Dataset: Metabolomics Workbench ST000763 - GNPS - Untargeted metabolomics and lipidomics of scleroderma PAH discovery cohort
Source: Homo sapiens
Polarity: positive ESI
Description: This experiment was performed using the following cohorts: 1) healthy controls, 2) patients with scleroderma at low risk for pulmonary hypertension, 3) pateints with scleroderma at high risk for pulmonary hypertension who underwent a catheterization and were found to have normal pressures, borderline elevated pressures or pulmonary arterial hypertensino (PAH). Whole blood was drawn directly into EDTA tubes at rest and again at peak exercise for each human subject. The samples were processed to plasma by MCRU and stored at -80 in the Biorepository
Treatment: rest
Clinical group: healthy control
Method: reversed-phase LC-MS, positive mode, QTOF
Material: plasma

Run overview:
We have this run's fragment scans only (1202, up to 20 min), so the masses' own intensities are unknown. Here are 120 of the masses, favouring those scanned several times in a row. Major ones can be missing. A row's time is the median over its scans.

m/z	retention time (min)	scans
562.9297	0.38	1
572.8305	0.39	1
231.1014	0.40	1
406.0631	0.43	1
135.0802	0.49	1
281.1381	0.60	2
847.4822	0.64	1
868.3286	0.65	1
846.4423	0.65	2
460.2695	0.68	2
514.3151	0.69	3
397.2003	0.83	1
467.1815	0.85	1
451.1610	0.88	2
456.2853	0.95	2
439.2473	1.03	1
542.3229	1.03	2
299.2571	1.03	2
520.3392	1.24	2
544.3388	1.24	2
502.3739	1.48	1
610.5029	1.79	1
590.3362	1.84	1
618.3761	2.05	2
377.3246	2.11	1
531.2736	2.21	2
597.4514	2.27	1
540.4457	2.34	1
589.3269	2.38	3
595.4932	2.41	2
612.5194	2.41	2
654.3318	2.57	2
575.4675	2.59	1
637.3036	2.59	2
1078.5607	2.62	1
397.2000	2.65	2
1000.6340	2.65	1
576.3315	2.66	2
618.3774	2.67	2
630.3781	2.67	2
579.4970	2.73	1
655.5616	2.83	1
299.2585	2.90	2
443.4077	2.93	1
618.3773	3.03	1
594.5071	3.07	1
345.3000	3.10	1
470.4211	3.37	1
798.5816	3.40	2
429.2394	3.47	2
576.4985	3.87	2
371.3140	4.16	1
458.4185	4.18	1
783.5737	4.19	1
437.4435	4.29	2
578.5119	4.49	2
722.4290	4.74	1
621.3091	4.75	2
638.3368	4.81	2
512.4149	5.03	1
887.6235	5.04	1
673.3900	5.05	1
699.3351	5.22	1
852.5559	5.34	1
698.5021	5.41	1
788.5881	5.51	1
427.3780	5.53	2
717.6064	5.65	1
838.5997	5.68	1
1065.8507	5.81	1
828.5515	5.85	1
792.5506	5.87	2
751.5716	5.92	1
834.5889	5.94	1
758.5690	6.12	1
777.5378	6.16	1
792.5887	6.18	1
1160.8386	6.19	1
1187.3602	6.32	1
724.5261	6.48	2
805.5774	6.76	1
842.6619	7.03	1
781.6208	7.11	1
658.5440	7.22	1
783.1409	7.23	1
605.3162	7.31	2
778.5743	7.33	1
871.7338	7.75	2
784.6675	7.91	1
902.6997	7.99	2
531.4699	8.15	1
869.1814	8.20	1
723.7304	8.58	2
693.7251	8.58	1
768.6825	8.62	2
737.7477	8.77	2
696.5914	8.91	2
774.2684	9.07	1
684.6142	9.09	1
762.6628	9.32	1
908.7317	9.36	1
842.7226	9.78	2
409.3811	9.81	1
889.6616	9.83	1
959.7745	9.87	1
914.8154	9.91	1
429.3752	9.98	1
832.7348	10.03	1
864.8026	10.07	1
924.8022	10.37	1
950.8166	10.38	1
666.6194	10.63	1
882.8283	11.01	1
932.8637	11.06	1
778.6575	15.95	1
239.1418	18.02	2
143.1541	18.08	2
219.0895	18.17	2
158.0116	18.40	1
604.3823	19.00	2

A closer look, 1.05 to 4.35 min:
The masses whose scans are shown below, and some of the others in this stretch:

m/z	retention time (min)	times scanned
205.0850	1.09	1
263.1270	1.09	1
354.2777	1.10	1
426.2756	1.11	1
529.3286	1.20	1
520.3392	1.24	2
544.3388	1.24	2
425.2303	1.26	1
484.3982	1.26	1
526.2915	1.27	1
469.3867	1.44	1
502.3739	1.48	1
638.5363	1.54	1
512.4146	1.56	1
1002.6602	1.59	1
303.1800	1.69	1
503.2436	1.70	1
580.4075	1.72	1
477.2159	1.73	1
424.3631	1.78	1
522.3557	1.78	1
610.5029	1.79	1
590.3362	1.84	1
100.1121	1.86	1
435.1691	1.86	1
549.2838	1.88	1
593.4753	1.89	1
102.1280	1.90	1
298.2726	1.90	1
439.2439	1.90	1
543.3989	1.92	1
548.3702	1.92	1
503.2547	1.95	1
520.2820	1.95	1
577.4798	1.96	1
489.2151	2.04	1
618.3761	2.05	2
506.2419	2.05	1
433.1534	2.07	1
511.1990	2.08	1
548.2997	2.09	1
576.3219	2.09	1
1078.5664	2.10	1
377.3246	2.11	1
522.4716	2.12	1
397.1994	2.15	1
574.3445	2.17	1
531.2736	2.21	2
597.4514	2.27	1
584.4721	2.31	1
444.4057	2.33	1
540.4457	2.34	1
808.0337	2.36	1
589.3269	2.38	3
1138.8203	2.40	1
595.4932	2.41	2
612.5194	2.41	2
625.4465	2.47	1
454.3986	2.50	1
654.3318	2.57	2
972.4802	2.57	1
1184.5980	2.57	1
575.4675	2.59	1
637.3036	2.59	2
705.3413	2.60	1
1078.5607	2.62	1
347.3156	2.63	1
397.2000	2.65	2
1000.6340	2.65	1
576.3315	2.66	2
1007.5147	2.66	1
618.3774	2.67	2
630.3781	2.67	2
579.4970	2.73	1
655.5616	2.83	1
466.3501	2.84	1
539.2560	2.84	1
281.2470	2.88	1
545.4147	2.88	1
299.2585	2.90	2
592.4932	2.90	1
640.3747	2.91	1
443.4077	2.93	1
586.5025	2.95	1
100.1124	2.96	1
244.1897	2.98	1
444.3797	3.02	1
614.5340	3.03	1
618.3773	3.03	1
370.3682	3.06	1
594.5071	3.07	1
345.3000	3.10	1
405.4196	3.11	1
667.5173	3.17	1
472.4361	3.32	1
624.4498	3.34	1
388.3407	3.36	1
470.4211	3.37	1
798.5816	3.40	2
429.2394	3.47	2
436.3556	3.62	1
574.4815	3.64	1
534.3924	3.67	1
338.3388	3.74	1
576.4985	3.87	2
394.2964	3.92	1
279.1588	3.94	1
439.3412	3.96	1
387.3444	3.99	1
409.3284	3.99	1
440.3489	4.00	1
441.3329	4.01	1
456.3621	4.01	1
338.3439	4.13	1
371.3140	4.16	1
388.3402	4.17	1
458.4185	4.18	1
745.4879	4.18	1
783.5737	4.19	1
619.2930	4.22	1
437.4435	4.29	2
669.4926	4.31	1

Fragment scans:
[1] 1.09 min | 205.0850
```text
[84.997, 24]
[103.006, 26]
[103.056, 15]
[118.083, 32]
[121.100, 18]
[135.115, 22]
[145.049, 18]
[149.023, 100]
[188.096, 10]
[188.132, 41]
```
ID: The ion is C12H13O3+. This scan alone may not settle the call.

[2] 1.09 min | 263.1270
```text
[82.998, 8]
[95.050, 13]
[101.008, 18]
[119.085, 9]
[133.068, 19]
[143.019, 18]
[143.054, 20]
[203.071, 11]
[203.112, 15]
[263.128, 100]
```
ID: The ion is C15H19O4+. This scan alone may not settle the call.

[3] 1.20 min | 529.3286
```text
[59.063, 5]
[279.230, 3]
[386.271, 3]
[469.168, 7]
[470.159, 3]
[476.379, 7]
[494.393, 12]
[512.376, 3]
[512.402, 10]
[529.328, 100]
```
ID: Tentative composition C30H50KO5+. This ion alone may not settle the call.

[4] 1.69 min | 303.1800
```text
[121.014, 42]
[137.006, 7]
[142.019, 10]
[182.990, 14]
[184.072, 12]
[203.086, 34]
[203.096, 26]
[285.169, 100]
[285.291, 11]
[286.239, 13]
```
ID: Neutral losses: H2O to 285.169.

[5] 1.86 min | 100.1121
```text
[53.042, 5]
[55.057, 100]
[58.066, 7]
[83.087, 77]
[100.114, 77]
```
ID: Neutral losses: NH3 to 83.087. Small ions: 83.087 C6H11+, 58.066 C3H8N+.

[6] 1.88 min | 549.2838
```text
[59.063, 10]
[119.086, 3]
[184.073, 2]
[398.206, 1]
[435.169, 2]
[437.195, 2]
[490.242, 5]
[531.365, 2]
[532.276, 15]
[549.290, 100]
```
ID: Small ions: 119.086 C9H11+.

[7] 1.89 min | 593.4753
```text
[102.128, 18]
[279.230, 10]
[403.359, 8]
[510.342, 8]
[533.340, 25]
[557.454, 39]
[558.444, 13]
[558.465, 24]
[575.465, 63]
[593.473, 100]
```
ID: The ion is C36H65O6+. This scan alone may not settle the call.
Assigned peaks:
- 279.230 C18H31O2+
- 403.359 C27H47O2+ (loss of C9H18O4)
- 557.454 C36H61O4+ (loss of 2 H2O)
- 558.465 C36H62O4+•
- 575.465 C36H63O5+ (loss of H2O)
- 593.473 C36H65O6+ (precursor)

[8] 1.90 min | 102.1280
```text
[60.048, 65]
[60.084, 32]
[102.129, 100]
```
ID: Tentative composition C6H16N+.

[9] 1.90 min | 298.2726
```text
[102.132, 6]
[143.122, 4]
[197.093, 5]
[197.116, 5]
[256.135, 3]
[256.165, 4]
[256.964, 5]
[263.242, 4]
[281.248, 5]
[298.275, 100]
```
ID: Tentative composition C18H36NO2+.

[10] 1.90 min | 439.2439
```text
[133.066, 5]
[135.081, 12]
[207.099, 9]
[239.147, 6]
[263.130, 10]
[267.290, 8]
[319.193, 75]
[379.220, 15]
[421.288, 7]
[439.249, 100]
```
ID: Unassigned.

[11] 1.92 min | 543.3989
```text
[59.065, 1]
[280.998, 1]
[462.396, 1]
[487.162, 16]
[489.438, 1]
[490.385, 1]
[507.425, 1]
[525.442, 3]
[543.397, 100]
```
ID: Tentative composition C32H56NaO5+. This ion alone may not settle the call.

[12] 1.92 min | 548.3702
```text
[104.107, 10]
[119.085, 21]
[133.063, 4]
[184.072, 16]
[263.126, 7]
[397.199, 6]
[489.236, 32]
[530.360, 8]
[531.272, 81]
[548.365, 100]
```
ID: Small ions: 119.085 C9H11+, 104.107 C5H14NO+.

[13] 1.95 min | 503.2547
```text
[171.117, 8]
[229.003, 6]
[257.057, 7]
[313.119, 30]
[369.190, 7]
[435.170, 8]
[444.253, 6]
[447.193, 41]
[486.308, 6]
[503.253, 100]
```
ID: Neutral losses: C4H8 to 447.193. Small ions: 171.117 C13H15+.

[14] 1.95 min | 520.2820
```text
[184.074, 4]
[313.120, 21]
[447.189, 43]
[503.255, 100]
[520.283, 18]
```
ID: Neutral losses: NH3 to 503.255. Ranked ion formulas (unconfirmed): C30H38N3O5+ 0.23.

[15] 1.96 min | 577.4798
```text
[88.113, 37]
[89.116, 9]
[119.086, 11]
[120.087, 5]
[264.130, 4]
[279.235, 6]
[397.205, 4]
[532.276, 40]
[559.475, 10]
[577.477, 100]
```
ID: The ion is C36H65O5+. This scan alone may not settle the call.

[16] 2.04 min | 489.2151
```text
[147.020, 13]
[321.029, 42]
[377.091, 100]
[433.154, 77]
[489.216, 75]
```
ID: Tentative composition C23H39O7P2+. This ion alone may not settle the call.
Assigned peaks:
- 147.020 C5H8O3P+
- 321.029 C11H15O7P2+ (loss of C12H24)
- 377.091 C15H23O7P2+ (loss of C8H16)
- 433.154 C19H31O7P2+ (loss of C4H8)
- 489.216 C23H39O7P2+ (precursor)

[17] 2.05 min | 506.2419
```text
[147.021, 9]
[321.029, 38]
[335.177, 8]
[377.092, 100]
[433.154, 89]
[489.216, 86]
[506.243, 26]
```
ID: Ion C23H42NO7P2+, likely [M+NH4]+ of C23H38O7P2; structure open.
Possible structures for C23H38O7P2 [M+NH4]+ (probability):
- CC(C)(C)c1cc(C(C)(C)C)c(OP2OCC3(CO2)COP(=O)(O)OC3)c(C(C)(C)C)c1 (in silico) (18%)
- none of these (82%)
Assigned peaks:
- 147.021 C5H8O3P+
- 321.029 C11H15O7P2+ (loss of C12H27N)
- 335.177 C19H28O3P+
- 377.092 C15H23O7P2+ (loss of C8H19N)
- 433.154 C19H31O7P2+ (loss of C4H11N)
- 489.216 C23H39O7P2+ (loss of NH3)
- 506.243 C23H42NO7P2+ (precursor)

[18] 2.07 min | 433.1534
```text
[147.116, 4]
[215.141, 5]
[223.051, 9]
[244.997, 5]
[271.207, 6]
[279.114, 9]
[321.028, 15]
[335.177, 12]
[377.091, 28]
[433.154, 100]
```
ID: Ion C24H27NaO4P+, likely [M+Na]+ of C24H27O4P; structure open. This ion alone may not settle the call.
Assigned peaks:
- 147.116 C11H15+
- 215.141 C13H20NaO+
- 244.997 C10H7NaO4P+ (loss of C14H20)
- 321.028 C16H11NaO4P+ (loss of C8H16)
- 377.091 C20H19NaO4P+ (loss of C4H8)
- 433.154 C24H27NaO4P+ (precursor)

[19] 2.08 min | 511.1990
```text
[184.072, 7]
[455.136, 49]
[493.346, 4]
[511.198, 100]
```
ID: Elutes with scan 17, and together they fit one molecule, C23H38O7P2, as [M+NH4]+ there and [M+Na]+ here. That would make the ion C23H38NaO7P2+.
Assigned peaks:
- 455.136 C19H30NaO7P2+ (loss of C4H8)
- 511.198 C23H38NaO7P2+ (precursor)

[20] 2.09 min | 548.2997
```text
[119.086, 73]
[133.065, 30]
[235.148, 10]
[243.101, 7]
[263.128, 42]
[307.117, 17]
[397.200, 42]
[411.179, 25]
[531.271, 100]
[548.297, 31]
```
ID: Ion C33H42NO6+, likely [M+NH4]+ of C33H38O6; structure open.
Assigned peaks:
- 119.086 C9H11+
- 133.065 C9H9O+
- 235.148 C18H19+
- 243.101 C15H15O3+
- 263.128 C15H19O4+
- 307.117 C16H19O6+
- 397.200 C24H29O5+ (loss of C9H13NO)
- 411.179 C24H27O6+ (loss of C9H15N)
- 531.271 C33H39O6+ (loss of NH3)
- 548.297 C33H42NO6+ (precursor)

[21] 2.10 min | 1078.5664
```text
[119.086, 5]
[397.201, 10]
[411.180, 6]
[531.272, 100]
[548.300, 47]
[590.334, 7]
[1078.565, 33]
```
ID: Comes out with scan 20, and the two masses fit one molecule, C33H38O6, as [M+NH4]+ there and [2M+NH4]+ here. That would make the ion C66H80NO12+.

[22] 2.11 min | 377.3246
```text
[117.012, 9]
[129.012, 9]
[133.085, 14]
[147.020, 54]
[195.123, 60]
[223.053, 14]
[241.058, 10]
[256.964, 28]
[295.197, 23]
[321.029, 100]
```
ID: Tentative composition C21H45O5+.

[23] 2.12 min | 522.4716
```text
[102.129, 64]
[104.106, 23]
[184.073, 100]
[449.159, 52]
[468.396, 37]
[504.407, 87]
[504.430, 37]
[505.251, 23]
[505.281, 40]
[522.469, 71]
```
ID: Small ions: 104.106 C5H14NO+, 102.129 C6H16N+. Commonly read as 104.106 (choline), though other structures fit.

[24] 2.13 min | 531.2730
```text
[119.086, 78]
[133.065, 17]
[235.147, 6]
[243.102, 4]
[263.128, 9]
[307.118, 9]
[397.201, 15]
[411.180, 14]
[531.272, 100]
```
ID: Tentative composition C33H39O6+. This ion alone may not settle the call.
Assigned peaks:
- 119.086 C9H11+
- 133.065 C9H9O+
- 235.147 C18H19+
- 243.102 C15H15O3+
- 263.128 C15H19O4+
- 307.118 C16H19O6+
- 397.201 C24H29O5+ (loss of C9H10O)
- 411.180 C24H27O6+ (loss of C9H12)
- 531.272 C33H39O6+ (precursor)

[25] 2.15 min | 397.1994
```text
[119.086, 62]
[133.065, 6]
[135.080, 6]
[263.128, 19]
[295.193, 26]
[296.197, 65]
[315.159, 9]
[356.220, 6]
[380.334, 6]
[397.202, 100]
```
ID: Tentative composition C24H29O5+.

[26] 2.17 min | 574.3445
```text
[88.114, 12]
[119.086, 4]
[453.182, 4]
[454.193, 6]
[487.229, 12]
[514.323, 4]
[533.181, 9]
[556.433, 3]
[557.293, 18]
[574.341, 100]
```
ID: Neutral losses: C2H4O2 to 514.323. Small ions: 119.086 C9H11+.

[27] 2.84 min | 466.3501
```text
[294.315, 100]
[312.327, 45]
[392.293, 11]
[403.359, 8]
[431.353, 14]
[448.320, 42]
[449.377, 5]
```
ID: Ranked ion formulas (unconfirmed): C27H48NO5+ 0.41.

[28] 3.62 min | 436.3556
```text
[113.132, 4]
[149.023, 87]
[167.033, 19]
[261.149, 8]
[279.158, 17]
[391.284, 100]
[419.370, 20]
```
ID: Ranked ion formulas (unconfirmed): C23H51NO4P+ 0.13.

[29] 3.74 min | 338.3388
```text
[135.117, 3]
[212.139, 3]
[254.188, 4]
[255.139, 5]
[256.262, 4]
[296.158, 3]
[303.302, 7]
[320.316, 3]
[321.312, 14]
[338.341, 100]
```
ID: Tentative composition C22H44NO+. This scan alone may not settle the call.

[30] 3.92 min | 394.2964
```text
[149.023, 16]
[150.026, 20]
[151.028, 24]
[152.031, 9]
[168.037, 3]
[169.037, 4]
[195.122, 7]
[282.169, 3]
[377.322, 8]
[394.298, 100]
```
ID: Unassigned.

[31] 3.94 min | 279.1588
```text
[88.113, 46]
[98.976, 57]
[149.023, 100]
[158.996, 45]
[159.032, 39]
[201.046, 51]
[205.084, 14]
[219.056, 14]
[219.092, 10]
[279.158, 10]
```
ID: Reads as calcium adduct ion (CaC10H27N2O4+).

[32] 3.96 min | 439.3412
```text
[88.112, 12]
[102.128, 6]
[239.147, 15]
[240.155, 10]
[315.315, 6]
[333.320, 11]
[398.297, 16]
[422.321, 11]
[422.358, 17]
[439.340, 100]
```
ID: The ion is C26H47O5+. This scan alone may not settle the call.

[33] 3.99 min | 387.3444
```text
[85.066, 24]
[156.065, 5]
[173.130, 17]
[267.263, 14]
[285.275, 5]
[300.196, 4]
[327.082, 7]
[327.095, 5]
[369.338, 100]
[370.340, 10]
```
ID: Ion C23H47O4+, likely [M+H]+ of C23H46O4; structure open. This scan alone may not settle the call.
Assigned peaks:
- 85.066 C5H9O+
- 369.338 C23H45O3+ (loss of H2O)

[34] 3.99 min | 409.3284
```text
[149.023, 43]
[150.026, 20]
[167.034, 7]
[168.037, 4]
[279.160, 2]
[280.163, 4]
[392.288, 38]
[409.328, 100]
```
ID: Comes out with scan 33, and the two masses fit one molecule, C23H46O4, as [M+H]+ there and [M+Na]+ here. That would make the ion C23H46NaO4+.

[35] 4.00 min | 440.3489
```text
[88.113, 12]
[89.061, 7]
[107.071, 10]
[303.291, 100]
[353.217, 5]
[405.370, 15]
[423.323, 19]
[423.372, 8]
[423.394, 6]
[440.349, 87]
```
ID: Neutral losses: NH3 to 423.323. Ranked ion formulas (unconfirmed): C24H46N3O4+ 0.93. Top candidate: [M+H]+ of C24H45N3O4. Under C24H46N3O4+: assigned product ions: 423.323 C24H43N2O4+, 303.291 C18H39O3+, 107.071 C4H11O3+, 88.113 C5H14N+.

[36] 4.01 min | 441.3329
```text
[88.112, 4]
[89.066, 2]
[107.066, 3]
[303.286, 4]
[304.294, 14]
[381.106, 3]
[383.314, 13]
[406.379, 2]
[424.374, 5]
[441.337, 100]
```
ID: The ion is C27H46NaO3+. This ion alone may not settle the call.

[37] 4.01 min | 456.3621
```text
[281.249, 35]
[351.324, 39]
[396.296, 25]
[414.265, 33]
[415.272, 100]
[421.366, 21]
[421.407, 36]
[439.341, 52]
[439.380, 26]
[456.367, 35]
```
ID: Not annotated.

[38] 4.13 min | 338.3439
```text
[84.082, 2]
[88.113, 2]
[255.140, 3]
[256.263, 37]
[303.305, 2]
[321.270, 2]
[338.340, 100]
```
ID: Tentative composition C22H44NO+. This scan alone may not settle the call.
Assigned peaks:
- 84.082 C5H10N+
- 256.263 C16H34NO+ (loss of C6H10)
- 303.305 C22H39+ (loss of H2O + NH3)
- 338.340 C22H44NO+ (precursor)

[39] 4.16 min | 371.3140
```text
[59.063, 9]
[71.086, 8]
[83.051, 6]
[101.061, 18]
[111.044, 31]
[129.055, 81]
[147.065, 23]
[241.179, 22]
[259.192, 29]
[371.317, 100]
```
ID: Neutral formula C22H42O4 ([M+H]+); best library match Di(2-ethylhexyl) adipate, SMILES C(CCC(=O)OCC(CC)CCCC)CC(=O)OCC(CC)CCCC. (Fatty Acyls).
Assigned peaks:
- 71.086 C5H11+
- 101.061 C5H9O2+
- 111.044 C6H7O2+
- 129.055 C6H9O3+
- 147.065 C6H11O4+
- 241.179 C14H25O3+ from *C(=O)CCCCC(=O)OCC(CC)CCCC
- 259.192 C14H27O4+ from *OC(=O)CCCCC(=O)OCC(CC)CCCC
- 371.317 C22H43O4+ (precursor)

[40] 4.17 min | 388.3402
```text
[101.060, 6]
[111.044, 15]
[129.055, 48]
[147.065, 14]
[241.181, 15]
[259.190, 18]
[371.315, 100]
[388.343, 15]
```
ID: Appears at about the same time as scan 39, and together they fit one molecule, C22H42O4, as [M+H]+ there and [M+NH4]+ here. Likely Di(2-ethylhexyl) adipate, CCCCC(CC)COC(=O)CCCCC(=O)OCC(CC)CCCC (C22H42O4, [M+NH4]+). Class: Fatty Acyls.
Possible structures for C22H42O4 [M+NH4]+ (probability):
- Di(2-ethylhexyl) adipate, CCCCC(CC)COC(=O)CCCCC(=O)OCC(CC)CCCC (85%)
- Dioctyl adipate, CCCCCCCCOC(=O)CCCCC(=O)OCCCCCCCC (7%)
- none of these (8%)
Assigned peaks:
- 101.060 C5H9O2+
- 111.044 C6H7O2+
- 129.055 C6H9O3+
- 147.065 C6H11O4+
- 259.190 C14H27O4+ from *OC(=O)CCCCC(=O)OCC(CC)CCCC
- 371.315 C22H43O4+ (loss of NH3)
- 388.343 C22H46NO4+ (precursor)

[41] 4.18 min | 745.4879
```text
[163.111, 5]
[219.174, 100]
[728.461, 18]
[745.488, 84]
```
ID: Tentatively CC(C)(C)c1cc(Cn2c(=O)n(Cc3cc(C(C)(C)C)c(O)c(C(C)(C)C)c3)c(=O)n(Cc3cc(C(C)(C)C)c(O)c(C(C)(C)C)c3)c2=O)ccc1O (C44H61N3O6, [M+NH4]+). Class: Benzene and substituted derivatives.
Possible structures for C44H61N3O6 [M+NH4]+ (probability):
- CC(C)(C)c1cc(Cn2c(=O)n(Cc3cc(C(C)(C)C)c(O)c(C(C)(C)C)c3)c(=O)n(Cc3cc(C(C)(C)C)c(O)c(C(C)(C)C)c3)c2=O)ccc1O (67%)
- none of these (33%)
Assigned peaks:
- 163.111 C11H15O+
- 219.174 C15H23O+
- 728.461 C44H62N3O6+ (loss of NH3)
- 745.488 C44H65N4O6+ (precursor)

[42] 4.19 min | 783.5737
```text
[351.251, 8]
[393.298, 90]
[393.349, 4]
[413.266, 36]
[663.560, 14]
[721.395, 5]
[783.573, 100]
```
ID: Ion C46H80NaO8+, likely [M+Na]+ of C46H80O8; structure open.
Assigned peaks:
- 663.560 C41H75O6+ (loss of C5H5NaO2)
- 783.573 C46H80NaO8+ (precursor)

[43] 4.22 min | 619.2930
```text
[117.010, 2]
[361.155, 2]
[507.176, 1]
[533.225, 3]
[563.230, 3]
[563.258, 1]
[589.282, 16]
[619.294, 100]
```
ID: Neutral losses: CH2O to 589.282, C4H8 to 563.230.

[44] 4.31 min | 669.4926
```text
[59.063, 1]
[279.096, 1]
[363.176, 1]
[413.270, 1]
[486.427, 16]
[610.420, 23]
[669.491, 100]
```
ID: A weak lead: SM 30:1;O2, C35H71N2O6P, [M+Na]+.
Assigned peaks:
- 486.427 C30H57NNaO2+ (loss of C5H14NO4P)
- 610.420 C32H62NNaO6P+ (loss of C3H9N)
- 669.491 C35H71N2NaO6P+ (precursor)

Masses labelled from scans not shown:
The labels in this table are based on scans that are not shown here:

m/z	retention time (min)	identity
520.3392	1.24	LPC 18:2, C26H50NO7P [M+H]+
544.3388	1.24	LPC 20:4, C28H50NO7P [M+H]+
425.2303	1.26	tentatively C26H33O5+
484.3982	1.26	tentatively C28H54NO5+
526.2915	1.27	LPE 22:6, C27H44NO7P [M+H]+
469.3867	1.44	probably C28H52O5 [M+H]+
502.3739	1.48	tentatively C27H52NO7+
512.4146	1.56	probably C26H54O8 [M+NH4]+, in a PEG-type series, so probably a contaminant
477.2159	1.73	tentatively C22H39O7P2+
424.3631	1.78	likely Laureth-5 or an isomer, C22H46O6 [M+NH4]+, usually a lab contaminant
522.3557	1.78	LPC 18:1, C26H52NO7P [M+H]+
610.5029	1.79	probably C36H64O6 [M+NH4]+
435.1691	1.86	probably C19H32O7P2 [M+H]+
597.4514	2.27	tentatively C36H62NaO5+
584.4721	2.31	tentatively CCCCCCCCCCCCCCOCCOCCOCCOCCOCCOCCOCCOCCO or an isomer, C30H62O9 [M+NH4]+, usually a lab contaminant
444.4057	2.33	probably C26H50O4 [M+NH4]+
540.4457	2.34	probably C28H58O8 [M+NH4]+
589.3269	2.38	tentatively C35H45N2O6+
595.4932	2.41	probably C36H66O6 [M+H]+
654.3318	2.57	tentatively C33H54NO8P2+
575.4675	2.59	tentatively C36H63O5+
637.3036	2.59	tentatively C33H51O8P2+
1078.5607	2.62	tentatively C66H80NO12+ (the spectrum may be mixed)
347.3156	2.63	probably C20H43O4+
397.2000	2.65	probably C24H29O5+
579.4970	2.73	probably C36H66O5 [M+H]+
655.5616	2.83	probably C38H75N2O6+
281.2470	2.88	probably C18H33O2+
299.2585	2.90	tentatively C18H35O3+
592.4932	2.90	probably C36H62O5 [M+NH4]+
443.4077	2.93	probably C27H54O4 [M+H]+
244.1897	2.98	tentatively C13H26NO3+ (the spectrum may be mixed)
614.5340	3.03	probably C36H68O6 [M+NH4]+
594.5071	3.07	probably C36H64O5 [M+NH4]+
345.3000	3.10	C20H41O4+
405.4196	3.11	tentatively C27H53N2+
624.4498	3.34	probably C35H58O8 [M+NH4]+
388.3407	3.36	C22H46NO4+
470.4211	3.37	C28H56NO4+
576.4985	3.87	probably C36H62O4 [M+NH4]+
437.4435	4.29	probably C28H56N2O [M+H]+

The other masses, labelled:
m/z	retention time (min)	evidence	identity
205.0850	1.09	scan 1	probably C12H13O3+
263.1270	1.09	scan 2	probably C15H19O4+
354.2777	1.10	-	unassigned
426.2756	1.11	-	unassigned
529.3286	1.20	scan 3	tentatively C30H50KO5+
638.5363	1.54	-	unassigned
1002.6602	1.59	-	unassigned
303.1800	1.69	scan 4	unassigned
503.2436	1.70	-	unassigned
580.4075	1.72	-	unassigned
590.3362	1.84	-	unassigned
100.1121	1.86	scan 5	unassigned
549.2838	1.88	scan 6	unassigned
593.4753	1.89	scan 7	probably C36H65O6+
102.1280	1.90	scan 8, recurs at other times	tentatively C6H16N+ (perhaps background, or a peak's tail)
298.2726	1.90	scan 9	tentatively C18H36NO2+
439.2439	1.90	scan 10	unassigned
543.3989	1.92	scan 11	tentatively C32H56NaO5+
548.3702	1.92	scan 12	unassigned
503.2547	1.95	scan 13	unassigned
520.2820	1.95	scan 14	unassigned
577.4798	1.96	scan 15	probably C36H65O5+
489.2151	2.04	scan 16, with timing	probably [M+H]+ of the molecule that gives 506.2419 (C23H38O7P2)
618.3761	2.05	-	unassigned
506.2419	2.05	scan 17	probably C23H38O7P2 [M+NH4]+
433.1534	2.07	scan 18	probably C24H27O4P [M+Na]+
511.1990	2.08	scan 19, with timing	probably [M+Na]+ of the molecule that gives 506.2419 (C23H38O7P2)
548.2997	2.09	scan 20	probably C33H38O6 [M+NH4]+
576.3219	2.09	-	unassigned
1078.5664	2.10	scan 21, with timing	probably [2M+NH4]+ of the molecule that gives 548.2997 (C33H38O6)
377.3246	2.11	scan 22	tentatively C21H45O5+
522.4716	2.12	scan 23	unassigned
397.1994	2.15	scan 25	tentatively C24H29O5+
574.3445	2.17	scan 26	unassigned
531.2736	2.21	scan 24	tentatively C33H39O6+
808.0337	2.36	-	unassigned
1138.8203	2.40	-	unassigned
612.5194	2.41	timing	probably [M+NH4]+ of the molecule that gives 595.4932 (C36H66O6)
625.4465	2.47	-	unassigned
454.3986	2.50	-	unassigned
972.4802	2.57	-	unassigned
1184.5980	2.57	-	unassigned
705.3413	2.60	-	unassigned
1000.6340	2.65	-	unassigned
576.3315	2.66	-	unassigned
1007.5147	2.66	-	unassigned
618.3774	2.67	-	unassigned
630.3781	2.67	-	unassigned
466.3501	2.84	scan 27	unassigned
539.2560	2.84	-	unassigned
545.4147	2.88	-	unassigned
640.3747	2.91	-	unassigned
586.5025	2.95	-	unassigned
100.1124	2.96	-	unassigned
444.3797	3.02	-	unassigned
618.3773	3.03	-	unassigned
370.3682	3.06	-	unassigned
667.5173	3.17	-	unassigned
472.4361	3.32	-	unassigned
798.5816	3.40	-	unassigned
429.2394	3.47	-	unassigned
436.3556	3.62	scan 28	unassigned
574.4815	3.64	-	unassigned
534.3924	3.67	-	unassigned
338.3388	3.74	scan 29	tentatively C22H44NO+
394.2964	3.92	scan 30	unassigned
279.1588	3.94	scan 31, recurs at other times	probably a calcium adduct ion (perhaps background, or a peak's tail)
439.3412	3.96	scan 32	probably C26H47O5+
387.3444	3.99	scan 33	probably C23H46O4 [M+H]+
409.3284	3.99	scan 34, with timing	probably [M+Na]+ of the molecule that gives 387.3444 (C23H46O4)
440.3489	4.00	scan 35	unassigned
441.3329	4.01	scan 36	probably C27H46NaO3+
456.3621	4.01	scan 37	unassigned
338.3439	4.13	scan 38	tentatively C22H44NO+
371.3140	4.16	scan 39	putatively Di(2-ethylhexyl) adipate, C22H42O4 [M+H]+, usually a lab contaminant
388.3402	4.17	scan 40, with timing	probably [M+NH4]+ of the molecule that gives 371.3140 (putatively Di(2-ethylhexyl) adipate), usually a lab contaminant
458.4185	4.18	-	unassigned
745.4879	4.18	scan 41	tentatively CC(C)(C)c1cc(Cn2c(=O)n(Cc3cc(C(C)(C)C)c(O)c(C(C)(C)C)c3)c(=O)n(Cc3cc(C(C)(C)C)c(O)c(C(C)(C)C)c3)c2=O)ccc1O, C44H61N3O6 [M+NH4]+, usually a lab contaminant
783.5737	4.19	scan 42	probably C46H80O8 [M+Na]+
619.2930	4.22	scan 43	unassigned
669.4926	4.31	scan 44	tentatively SM 30:1;O2, C35H71N2O6P [M+Na]+

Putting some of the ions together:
- At 2.05 min, 3 masses probably come from one molecule, C23H38O7P2: 506.2419 [M+NH4]+, 489.2151 [M+H]+ and 511.1990 [M+Na]+.
- At 2.09 min, 2 masses probably come from one molecule, C33H38O6: 548.2997 [M+NH4]+ and 1078.5664 [2M+NH4]+.
- At 2.41 min, 2 masses probably come from one molecule, C36H66O6: 595.4932 [M+H]+ and 612.5194 [M+NH4]+.
- At 3.99 min, 2 masses probably come from one molecule, C23H46O4: 387.3444 [M+H]+ and 409.3284 [M+Na]+.
- At 4.16 min, 2 masses probably come from one molecule, putatively Di(2-ethylhexyl) adipate (C22H42O4), usually a lab contaminant: 371.3140 [M+H]+ and 388.3402 [M+NH4]+.